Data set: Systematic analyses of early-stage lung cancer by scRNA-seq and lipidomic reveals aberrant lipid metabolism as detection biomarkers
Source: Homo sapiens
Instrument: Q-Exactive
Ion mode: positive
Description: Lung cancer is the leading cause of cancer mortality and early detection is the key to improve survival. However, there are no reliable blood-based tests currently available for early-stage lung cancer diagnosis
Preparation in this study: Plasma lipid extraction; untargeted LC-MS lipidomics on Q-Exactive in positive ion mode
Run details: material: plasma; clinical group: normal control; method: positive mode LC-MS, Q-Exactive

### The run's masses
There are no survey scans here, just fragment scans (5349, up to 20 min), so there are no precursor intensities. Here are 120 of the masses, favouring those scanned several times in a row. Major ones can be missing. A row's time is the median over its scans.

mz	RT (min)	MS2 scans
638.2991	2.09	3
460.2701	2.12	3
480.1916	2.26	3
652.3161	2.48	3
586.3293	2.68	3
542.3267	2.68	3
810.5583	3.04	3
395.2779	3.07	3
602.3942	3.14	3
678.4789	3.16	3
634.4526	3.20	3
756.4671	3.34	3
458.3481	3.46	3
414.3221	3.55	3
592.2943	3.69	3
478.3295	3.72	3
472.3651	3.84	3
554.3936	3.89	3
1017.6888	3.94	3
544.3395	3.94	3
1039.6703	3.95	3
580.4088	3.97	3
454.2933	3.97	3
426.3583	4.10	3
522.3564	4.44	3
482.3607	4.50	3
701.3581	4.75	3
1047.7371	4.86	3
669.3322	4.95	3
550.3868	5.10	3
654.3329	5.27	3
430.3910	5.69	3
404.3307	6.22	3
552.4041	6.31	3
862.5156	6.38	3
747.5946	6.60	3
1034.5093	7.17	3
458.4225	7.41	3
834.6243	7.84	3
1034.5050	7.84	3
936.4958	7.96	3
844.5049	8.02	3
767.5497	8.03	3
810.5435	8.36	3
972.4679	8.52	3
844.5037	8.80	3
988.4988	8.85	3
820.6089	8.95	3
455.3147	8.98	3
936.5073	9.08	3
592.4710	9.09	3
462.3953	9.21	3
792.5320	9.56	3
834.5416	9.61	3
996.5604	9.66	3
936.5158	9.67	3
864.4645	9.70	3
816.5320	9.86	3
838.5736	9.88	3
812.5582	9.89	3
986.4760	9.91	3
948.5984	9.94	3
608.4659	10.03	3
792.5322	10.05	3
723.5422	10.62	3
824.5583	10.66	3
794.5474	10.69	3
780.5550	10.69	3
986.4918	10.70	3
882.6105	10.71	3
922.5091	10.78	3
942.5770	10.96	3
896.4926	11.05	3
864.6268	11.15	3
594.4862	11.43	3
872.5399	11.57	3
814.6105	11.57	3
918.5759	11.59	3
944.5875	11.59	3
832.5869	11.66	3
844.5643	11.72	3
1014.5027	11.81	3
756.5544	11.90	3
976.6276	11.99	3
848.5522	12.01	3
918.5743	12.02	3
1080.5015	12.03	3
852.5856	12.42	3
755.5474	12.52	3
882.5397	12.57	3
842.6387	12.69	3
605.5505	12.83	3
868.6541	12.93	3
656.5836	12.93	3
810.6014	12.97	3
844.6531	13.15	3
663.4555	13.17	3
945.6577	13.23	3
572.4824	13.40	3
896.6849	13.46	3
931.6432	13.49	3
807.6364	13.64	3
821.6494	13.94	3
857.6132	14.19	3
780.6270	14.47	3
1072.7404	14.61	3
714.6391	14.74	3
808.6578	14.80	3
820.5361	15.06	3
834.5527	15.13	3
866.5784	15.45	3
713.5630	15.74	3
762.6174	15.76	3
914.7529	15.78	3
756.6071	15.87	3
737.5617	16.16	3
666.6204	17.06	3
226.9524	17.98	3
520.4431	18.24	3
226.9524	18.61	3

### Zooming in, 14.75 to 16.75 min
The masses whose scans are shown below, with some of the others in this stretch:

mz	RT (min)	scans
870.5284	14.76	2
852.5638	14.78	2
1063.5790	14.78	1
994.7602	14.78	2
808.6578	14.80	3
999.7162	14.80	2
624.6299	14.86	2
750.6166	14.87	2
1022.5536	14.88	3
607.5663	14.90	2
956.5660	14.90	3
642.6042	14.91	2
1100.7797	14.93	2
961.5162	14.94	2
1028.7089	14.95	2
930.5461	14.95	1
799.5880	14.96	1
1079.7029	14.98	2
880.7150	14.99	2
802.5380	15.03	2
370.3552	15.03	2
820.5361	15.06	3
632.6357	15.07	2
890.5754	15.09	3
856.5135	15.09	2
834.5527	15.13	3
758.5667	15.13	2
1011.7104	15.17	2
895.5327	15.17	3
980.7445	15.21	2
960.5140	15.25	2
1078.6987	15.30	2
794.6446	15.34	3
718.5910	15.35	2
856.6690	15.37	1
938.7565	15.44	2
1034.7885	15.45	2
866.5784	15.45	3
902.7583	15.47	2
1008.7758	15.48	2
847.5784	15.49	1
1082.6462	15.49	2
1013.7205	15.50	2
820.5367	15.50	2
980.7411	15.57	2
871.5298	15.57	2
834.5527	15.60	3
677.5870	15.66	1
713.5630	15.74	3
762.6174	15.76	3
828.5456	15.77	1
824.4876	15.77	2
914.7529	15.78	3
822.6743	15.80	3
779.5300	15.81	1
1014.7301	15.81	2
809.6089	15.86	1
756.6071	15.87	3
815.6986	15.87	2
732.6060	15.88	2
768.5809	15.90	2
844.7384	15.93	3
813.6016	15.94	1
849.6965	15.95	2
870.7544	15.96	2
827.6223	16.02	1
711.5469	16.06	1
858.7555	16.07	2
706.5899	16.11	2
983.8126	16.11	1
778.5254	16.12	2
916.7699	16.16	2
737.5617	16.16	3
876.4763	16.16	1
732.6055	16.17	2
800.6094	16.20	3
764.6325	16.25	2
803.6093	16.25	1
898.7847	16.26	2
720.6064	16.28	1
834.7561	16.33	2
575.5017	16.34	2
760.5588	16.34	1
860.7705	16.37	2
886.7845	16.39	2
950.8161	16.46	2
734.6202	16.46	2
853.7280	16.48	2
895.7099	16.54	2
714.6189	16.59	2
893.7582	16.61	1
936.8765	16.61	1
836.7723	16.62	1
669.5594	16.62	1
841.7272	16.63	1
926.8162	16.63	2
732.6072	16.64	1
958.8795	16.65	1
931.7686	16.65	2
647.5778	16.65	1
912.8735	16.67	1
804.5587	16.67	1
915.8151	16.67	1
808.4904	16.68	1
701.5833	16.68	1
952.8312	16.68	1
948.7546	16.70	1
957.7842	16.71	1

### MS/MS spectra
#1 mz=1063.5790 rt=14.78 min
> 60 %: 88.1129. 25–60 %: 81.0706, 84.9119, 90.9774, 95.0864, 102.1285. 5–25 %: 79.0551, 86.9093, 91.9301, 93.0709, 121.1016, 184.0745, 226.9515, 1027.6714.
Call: By mass alone: 102.1285 C6H16N+, 95.0864 C7H11+, 93.0709 C7H9+, 88.1129 C5H14N+, 81.0706 C6H9+, 79.0551 C6H7+. No formula scored well. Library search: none.

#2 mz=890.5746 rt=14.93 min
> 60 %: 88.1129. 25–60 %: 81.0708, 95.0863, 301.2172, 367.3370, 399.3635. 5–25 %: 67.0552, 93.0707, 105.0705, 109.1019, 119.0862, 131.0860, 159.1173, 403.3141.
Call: By mass alone: 119.0862 C9H11+, 109.1019 C8H13+, 105.0705 C8H9+, 95.0863 C7H11+, 93.0707 C7H9+, 88.1129 C5H14N+, 81.0708 C6H9+, 67.0552 C5H7+. No formula scored well. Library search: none.

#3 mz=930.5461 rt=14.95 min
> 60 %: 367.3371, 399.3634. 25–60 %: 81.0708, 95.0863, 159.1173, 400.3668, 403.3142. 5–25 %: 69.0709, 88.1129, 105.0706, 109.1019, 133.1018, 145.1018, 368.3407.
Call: By mass alone: 133.1018 C10H13+, 109.1019 C8H13+, 105.0706 C8H9+, 95.0863 C7H11+, 88.1129 C5H14N+, 81.0708 C6H9+, 69.0709 C5H9+. No formula scored well. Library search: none.

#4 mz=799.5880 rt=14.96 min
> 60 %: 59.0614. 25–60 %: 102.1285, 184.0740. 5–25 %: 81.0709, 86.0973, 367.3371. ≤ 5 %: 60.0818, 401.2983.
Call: By mass alone: 102.1285 C6H16N+, 86.0973 C5H12N+, 81.0709 C6H9+, 59.0614 C2H7N2+. No formula scored well. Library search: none.

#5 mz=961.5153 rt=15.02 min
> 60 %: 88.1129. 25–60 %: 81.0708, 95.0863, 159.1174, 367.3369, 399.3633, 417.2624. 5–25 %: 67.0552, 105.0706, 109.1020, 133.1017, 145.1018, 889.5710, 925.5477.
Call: Losses from the precursor: HCl to 925.5477. By mass alone: 109.1020 C8H13+, 105.0706 C8H9+, 95.0863 C7H11+, 88.1129 C5H14N+, 81.0708 C6H9+, 67.0552 C5H7+. No formula scored well. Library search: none.

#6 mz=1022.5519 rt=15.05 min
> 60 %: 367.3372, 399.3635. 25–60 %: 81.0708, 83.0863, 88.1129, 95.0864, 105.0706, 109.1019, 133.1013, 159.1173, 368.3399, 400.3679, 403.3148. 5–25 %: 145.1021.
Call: By mass alone: 145.1021 C11H13+, 109.1019 C8H13+, 105.0706 C8H9+, 95.0864 C7H11+, 88.1129 C5H14N+, 83.0863 C6H11+, 81.0708 C6H9+. No formula scored well. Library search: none.

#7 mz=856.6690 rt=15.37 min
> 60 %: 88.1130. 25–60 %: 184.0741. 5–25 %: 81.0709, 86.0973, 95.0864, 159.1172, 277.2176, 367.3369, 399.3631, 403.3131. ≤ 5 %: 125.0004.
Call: By mass alone: 95.0864 C7H11+, 88.1130 C5H14N+, 86.0973 C5H12N+, 81.0709 C6H9+. No formula scored well. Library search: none.

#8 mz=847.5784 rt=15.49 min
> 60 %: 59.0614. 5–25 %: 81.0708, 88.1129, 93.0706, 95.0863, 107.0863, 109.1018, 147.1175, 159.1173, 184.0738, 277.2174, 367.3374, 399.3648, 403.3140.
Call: By mass alone: 147.1175 C11H15+, 109.1018 C8H13+, 107.0863 C8H11+, 95.0863 C7H11+, 93.0706 C7H9+, 88.1129 C5H14N+, 81.0708 C6H9+, 59.0614 C2H7N2+. No formula scored well. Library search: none.

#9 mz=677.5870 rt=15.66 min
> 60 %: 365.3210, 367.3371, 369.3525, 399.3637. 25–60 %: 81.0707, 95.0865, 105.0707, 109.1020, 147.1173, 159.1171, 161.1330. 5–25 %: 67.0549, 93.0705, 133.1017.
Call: Ion formula probably C46H77O3+. Confidence 0.53.
Peaks: m/z 67.0549 C5H7+ | m/z 81.0707 C6H9+ | m/z 93.0705 C7H9+ | m/z 95.0865 C7H11+ | m/z 105.0707 C8H9+ | m/z 109.1020 C8H13+ | m/z 133.1017 C10H13+ | m/z 147.1173 C11H15+ | m/z 159.1171 C12H15+ | m/z 161.1330 C12H17+ | m/z 365.3210 C27H41+ | m/z 367.3371 C27H43+ | m/z 369.3525 C27H45+ | m/z 399.3637 C28H47O+

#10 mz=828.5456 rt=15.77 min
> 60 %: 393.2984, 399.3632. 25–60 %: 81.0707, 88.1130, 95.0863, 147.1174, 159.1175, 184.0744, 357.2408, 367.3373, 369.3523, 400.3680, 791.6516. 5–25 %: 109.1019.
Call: By mass alone: 109.1019 C8H13+, 95.0863 C7H11+, 88.1130 C5H14N+, 81.0707 C6H9+. No formula scored well. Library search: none.

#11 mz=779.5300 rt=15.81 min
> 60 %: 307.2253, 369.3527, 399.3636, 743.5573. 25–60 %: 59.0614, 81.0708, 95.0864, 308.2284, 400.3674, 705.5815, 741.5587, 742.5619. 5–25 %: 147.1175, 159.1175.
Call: Losses from the precursor: HCl to 743.5573. By mass alone: 147.1175 C11H15+, 95.0864 C7H11+, 81.0708 C6H9+, 59.0614 C2H7N2+. No formula scored well. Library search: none.

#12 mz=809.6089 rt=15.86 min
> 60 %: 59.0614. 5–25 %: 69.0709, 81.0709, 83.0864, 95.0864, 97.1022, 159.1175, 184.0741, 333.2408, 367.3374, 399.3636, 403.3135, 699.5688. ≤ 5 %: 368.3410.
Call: By mass alone: 97.1022 C7H13+, 95.0864 C7H11+, 83.0864 C6H11+, 81.0709 C6H9+, 69.0709 C5H9+, 59.0614 C2H7N2+. No formula scored well. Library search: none.

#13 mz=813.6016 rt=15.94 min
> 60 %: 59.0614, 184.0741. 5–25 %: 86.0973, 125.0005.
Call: By mass alone: 86.0973 C5H12N+, 59.0614 C2H7N2+. No formula scored well. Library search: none.

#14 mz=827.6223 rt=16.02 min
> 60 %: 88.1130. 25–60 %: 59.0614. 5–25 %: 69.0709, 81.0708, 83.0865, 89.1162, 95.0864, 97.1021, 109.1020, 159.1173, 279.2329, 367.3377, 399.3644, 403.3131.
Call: By mass alone: 109.1020 C8H13+, 97.1021 C7H13+, 95.0864 C7H11+, 88.1130 C5H14N+, 83.0865 C6H11+, 81.0708 C6H9+, 69.0709 C5H9+, 59.0614 C2H7N2+. No formula scored well. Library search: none.

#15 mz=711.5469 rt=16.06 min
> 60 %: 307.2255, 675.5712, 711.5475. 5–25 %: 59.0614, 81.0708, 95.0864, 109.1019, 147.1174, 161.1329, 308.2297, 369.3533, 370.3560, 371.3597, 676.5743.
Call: Losses from the precursor: HCl to 675.5712. By mass alone: 109.1019 C8H13+, 95.0864 C7H11+, 81.0708 C6H9+, 59.0614 C2H7N2+. No formula scored well. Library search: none.

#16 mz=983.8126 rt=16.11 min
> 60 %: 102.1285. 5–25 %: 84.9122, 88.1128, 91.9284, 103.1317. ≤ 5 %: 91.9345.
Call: By mass alone: 102.1285 C6H16N+, 88.1128 C5H14N+. No formula scored well. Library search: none.

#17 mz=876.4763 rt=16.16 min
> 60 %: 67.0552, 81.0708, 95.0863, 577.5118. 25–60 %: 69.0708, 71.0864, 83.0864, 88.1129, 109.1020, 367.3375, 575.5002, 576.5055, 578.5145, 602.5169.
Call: By mass alone: 109.1020 C8H13+, 95.0863 C7H11+, 88.1129 C5H14N+, 83.0864 C6H11+, 81.0708 C6H9+, 71.0864 C5H11+, 69.0708 C5H9+, 67.0552 C5H7+. No formula scored well. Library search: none.

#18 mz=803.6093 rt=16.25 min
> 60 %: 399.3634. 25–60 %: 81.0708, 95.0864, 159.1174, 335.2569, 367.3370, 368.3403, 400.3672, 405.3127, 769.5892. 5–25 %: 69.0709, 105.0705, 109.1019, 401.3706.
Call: By mass alone: 109.1019 C8H13+, 105.0705 C8H9+, 95.0864 C7H11+, 81.0708 C6H9+, 69.0709 C5H9+. No formula scored well. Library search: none.

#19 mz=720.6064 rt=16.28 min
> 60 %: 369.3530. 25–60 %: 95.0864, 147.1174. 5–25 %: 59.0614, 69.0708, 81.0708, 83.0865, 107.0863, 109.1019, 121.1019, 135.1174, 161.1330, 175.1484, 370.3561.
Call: By mass alone: 121.1019 C9H13+, 109.1019 C8H13+, 107.0863 C8H11+, 95.0864 C7H11+, 83.0865 C6H11+, 81.0708 C6H9+, 69.0708 C5H9+, 59.0614 C2H7N2+. No formula scored well. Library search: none.

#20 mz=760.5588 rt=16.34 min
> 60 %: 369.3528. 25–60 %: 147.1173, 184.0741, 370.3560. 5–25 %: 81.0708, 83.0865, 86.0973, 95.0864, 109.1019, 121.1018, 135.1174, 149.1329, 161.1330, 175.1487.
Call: By mass alone: 121.1018 C9H13+, 109.1019 C8H13+, 95.0864 C7H11+, 86.0973 C5H12N+, 83.0865 C6H11+, 81.0708 C6H9+. No formula scored well. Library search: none.

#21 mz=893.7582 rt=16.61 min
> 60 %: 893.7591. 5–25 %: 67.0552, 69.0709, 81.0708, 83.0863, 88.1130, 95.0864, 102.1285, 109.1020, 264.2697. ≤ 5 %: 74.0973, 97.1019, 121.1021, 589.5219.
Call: The ion is C56H102NaO6+. Confidence 0.94.
Peaks: m/z 67.0552 C5H7+ | m/z 69.0709 C5H9+ | m/z 81.0708 C6H9+ | m/z 83.0863 C6H11+ | m/z 95.0864 C7H11+ | m/z 97.1019 C7H13+ | m/z 109.1020 C8H13+ | m/z 121.1021 C9H13+ | m/z 893.7591 C56H102NaO6+ precursor

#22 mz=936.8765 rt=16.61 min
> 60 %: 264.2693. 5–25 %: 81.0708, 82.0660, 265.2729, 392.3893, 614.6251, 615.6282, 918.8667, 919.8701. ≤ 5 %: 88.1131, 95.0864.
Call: Losses from the precursor: H2O to 918.8667. By mass alone: 82.0660 C5H8N+, 81.0708 C6H9+. No formula scored well. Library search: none.

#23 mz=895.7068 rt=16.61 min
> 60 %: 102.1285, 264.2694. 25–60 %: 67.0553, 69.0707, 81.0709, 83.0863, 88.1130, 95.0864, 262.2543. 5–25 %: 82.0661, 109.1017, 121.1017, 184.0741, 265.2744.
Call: By mass alone: 109.1017 C8H13+, 102.1285 C6H16N+, 95.0864 C7H11+, 88.1130 C5H14N+, 83.0863 C6H11+, 82.0661 C5H8N+, 81.0709 C6H9+, 69.0707 C5H9+, 67.0553 C5H7+. No formula scored well. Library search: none.

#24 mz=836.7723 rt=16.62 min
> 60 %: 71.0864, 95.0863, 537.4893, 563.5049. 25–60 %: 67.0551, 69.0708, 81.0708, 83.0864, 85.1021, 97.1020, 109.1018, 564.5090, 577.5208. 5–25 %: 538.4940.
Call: [M+NH4]+ of TG 49:1, C52H98O6 (rule-based lipid annotation).
Peaks: m/z 67.0551 C5H7+ | m/z 69.0708 C5H9+ | m/z 71.0864 C5H11+ | m/z 81.0708 C6H9+ | m/z 83.0864 C6H11+ | m/z 85.1021 C6H13+ | m/z 95.0863 C7H11+ | m/z 97.1020 C7H13+ | m/z 109.1018 C8H13+ | m/z 537.4893 C34H65O4+ | m/z 563.5049 C36H67O4+ | m/z 577.5208 C37H69O4+

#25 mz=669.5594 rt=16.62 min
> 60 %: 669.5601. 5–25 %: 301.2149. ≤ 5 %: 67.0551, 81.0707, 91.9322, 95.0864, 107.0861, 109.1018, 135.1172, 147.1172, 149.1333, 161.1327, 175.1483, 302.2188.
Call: A weak lead: CE 18:3, C45H74O2, [M+Na]+. Confidence 0.54.
Peaks: m/z 67.0551 C5H7+ | m/z 81.0707 C6H9+ | m/z 95.0864 C7H11+ | m/z 107.0861 C8H11+ | m/z 109.1018 C8H13+ | m/z 135.1172 C10H15+ | m/z 147.1172 C11H15+ | m/z 149.1333 C11H17+ | m/z 161.1327 C12H17+ | m/z 301.2149 C18H30NaO2+ | m/z 669.5601 C45H74NaO2+ precursor

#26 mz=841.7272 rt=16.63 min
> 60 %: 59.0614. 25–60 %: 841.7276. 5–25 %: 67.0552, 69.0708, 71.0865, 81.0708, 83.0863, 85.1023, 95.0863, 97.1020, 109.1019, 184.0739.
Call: Comes out with scan 24, and together they fit one molecule, C52H98O6, as [M+NH4]+ there and [M+Na]+ here. That would make the ion C52H98NaO6+.

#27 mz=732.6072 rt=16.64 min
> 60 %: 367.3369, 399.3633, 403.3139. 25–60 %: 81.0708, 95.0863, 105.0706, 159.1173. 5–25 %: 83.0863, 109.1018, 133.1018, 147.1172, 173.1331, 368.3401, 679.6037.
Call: By mass alone: 133.1018 C10H13+, 109.1018 C8H13+, 105.0706 C8H9+, 95.0863 C7H11+, 83.0863 C6H11+, 81.0708 C6H9+. No formula scored well. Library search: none.

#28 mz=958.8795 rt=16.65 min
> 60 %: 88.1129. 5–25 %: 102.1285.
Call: Ion formula probably C61H116NO6+. A better scan would help confirm this. Confidence 0.81.

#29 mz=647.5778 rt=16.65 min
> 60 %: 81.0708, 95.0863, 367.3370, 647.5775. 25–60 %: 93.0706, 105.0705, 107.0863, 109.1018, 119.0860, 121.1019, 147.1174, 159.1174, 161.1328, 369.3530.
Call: Comes out with scan 25, and together they fit one molecule, C45H74O2, as [M+Na]+ there and [M+H]+ here. Likely the lipid CE 18:3 (C45H74O2, [M+H]+). Confidence 0.78.
Peaks: m/z 81.0708 C6H9+ | m/z 93.0706 C7H9+ | m/z 95.0863 C7H11+ | m/z 105.0705 C8H9+ | m/z 107.0863 C8H11+ | m/z 109.1018 C8H13+ | m/z 119.0860 C9H11+ | m/z 121.1019 C9H13+ | m/z 147.1174 C11H15+ | m/z 159.1174 C12H15+ | m/z 161.1328 C12H17+ | m/z 367.3370 C27H43+ | m/z 369.3530 C27H45+ | m/z 647.5775 C45H75O2+ precursor

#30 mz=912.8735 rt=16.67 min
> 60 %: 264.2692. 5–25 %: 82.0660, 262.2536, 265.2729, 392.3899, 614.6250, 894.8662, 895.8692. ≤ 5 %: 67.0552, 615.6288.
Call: Ion formula probably C60H114NO4+. Confidence 0.59.
Peaks: m/z 67.0552 C5H7+ | m/z 82.0660 C5H8N+ | m/z 262.2536 C18H32N+ | m/z 264.2692 C18H34N+ | m/z 392.3899 C26H50NO+ | m/z 614.6250 C42H80NO+ | m/z 894.8662 C60H112NO3+

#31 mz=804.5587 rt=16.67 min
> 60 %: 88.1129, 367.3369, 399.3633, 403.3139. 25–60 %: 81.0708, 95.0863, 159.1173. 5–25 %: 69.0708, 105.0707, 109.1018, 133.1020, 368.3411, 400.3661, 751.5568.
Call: By mass alone: 133.1020 C10H13+, 109.1018 C8H13+, 105.0707 C8H9+, 95.0863 C7H11+, 88.1129 C5H14N+, 81.0708 C6H9+, 69.0708 C5H9+. No formula scored well. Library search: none.

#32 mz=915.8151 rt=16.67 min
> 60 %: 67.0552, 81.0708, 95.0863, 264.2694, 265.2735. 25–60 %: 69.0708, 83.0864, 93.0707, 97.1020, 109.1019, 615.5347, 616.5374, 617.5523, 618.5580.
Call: Ion formula probably C58H108NO6+. What was isolated is the M+1 isotope of that ion. Confidence 0.84.

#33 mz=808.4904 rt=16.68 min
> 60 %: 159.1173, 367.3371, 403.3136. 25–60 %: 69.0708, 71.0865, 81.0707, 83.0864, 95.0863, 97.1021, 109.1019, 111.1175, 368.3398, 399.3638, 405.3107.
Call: By mass alone: 111.1175 C8H15+, 109.1019 C8H13+, 97.1021 C7H13+, 95.0863 C7H11+, 83.0864 C6H11+, 81.0707 C6H9+, 71.0865 C5H11+, 69.0708 C5H9+. No formula scored well. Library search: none.

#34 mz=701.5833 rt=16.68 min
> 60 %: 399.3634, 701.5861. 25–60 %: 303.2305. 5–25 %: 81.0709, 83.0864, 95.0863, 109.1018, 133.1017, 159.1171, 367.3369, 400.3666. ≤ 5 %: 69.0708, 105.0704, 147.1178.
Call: Ion formula probably C46H78NaO3+. Confidence 0.52.
Peaks: m/z 69.0708 C5H9+ | m/z 81.0709 C6H9+ | m/z 83.0864 C6H11+ | m/z 95.0863 C7H11+ | m/z 105.0704 C8H9+ | m/z 109.1018 C8H13+ | m/z 133.1017 C10H13+ | m/z 147.1178 C11H15+ | m/z 159.1171 C12H15+ | m/z 303.2305 C18H32NaO2+ | m/z 701.5861 C46H78NaO3+ precursor

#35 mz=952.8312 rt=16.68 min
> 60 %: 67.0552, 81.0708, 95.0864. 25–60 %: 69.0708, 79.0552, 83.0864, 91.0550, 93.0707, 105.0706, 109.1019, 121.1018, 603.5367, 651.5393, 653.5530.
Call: Lipid: TG 58:6 (C61H106O6, [M+NH4]+). Only the total of carbons and double bonds is known.
Peaks: m/z 67.0552 C5H7+ | m/z 69.0708 C5H9+ | m/z 79.0552 C6H7+ | m/z 81.0708 C6H9+ | m/z 83.0864 C6H11+ | m/z 91.0550 C7H7+ | m/z 93.0707 C7H9+ | m/z 95.0864 C7H11+ | m/z 105.0706 C8H9+ | m/z 109.1019 C8H13+ | m/z 121.1018 C9H13+ | m/z 603.5367 C39H71O4+ | m/z 651.5393 C43H71O4+ | m/z 653.5530 C43H73O4+

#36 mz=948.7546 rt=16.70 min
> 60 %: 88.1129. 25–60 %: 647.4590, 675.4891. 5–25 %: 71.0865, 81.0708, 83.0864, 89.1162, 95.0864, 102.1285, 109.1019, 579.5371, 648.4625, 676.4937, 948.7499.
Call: By mass alone: 109.1019 C8H13+, 102.1285 C6H16N+, 95.0864 C7H11+, 88.1129 C5H14N+, 83.0864 C6H11+, 81.0708 C6H9+, 71.0865 C5H11+. No formula scored well. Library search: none.

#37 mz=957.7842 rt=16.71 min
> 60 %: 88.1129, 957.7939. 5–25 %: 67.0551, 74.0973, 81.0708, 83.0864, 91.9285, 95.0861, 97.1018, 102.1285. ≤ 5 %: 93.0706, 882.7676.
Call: Elutes with scan 35, and the two masses fit one molecule, C61H106O6, as [M+NH4]+ there and [M+Na]+ here. The ion is then C61H106NaO6+.

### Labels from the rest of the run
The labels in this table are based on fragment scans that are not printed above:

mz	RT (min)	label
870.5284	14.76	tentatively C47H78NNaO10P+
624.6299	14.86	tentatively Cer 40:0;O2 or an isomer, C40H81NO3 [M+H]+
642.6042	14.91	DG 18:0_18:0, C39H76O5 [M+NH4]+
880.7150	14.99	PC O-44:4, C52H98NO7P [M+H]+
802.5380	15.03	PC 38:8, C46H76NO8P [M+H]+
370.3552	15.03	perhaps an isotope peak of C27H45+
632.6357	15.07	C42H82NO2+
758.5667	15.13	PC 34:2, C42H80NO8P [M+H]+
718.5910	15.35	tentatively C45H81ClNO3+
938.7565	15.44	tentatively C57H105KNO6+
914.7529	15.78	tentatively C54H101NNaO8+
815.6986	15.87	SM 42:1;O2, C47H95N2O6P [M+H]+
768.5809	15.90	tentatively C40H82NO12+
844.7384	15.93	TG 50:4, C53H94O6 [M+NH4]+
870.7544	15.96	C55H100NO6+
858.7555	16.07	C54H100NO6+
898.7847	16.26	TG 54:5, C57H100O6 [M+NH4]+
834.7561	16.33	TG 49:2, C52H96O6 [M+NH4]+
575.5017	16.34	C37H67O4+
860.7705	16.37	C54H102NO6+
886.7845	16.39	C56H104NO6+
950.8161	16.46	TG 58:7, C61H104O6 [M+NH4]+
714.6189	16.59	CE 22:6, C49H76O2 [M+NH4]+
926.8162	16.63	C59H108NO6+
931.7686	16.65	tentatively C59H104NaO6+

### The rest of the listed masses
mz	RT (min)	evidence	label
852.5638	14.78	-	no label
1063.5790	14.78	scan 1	no label
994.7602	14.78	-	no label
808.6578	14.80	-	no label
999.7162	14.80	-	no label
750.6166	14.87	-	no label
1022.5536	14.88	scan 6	no label
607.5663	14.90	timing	probably [M+H-H2O]+ of the molecule that gives 642.6042 (DG 18:0_18:0)
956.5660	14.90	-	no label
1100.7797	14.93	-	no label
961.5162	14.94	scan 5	no label
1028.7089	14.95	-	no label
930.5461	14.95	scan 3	no label
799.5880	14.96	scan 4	no label
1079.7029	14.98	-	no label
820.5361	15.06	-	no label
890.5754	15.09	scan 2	no label
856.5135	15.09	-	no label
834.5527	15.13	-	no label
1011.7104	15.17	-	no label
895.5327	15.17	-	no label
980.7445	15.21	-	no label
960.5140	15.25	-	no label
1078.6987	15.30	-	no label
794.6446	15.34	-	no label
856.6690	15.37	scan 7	no label
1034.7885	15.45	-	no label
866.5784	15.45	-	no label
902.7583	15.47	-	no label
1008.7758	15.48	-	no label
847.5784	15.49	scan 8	no label
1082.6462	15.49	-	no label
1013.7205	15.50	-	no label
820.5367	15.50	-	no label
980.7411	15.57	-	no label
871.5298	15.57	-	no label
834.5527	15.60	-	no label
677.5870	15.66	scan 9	tentatively C46H77O3+
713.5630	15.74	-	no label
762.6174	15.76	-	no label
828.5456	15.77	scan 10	no label
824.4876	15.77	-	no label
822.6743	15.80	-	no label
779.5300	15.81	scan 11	no label
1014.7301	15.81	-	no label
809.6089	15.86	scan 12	no label
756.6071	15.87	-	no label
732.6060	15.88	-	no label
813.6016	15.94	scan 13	no label
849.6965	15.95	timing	probably [M+Na]+ of the molecule that gives 844.7384 (TG 50:4)
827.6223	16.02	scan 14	no label
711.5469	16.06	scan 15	no label
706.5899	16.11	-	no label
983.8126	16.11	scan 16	no label
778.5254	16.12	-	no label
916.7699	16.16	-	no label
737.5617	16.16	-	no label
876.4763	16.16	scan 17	no label
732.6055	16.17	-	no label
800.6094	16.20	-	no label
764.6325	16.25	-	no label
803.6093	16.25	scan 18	no label
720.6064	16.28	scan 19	no label
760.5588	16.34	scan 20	no label
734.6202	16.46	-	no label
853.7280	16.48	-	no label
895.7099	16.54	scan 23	no label
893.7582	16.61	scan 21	C56H102NaO6+
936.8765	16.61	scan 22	no label
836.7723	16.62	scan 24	TG 49:1, C52H98O6 [M+NH4]+
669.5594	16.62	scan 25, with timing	probably [M+Na]+ of the molecule that gives 647.5778 (likely CE 18:3)
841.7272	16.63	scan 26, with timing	probably [M+Na]+ of the molecule that gives 836.7723 (TG 49:1)
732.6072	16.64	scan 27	no label
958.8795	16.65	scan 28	tentatively C61H116NO6+
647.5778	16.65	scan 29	likely CE 18:3, C45H74O2 [M+H]+
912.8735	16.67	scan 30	tentatively C60H114NO4+
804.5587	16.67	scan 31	no label
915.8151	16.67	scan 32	perhaps an isotope peak of C58H108NO6+
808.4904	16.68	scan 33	no label
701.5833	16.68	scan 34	tentatively C46H78NaO3+
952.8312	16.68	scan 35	TG 58:6, C61H106O6 [M+NH4]+
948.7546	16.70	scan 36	no label
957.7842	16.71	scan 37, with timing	probably [M+Na]+ of the molecule that gives 952.8312 (TG 58:6)

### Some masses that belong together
- At 14.91 min, 2 masses probably come from one molecule, DG 18:0_18:0 (C39H76O5): 642.6042 [M+NH4]+ and 607.5663 [M+H-H2O]+.
- At 15.93 min, 2 masses probably come from one molecule, TG 50:4 (C53H94O6): 844.7384 [M+NH4]+ and 849.6965 [M+Na]+.
- At 16.62 min, 2 masses probably come from one molecule, TG 49:1 (C52H98O6): 836.7723 [M+NH4]+ and 841.7272 [M+Na]+.
- At 16.65 min, 2 masses probably come from one molecule, likely CE 18:3 (C45H74O2): 647.5778 [M+H]+ and 669.5594 [M+Na]+.
- At 16.68 min, 2 masses probably come from one molecule, TG 58:6 (C61H106O6): 952.8312 [M+NH4]+ and 957.7842 [M+Na]+.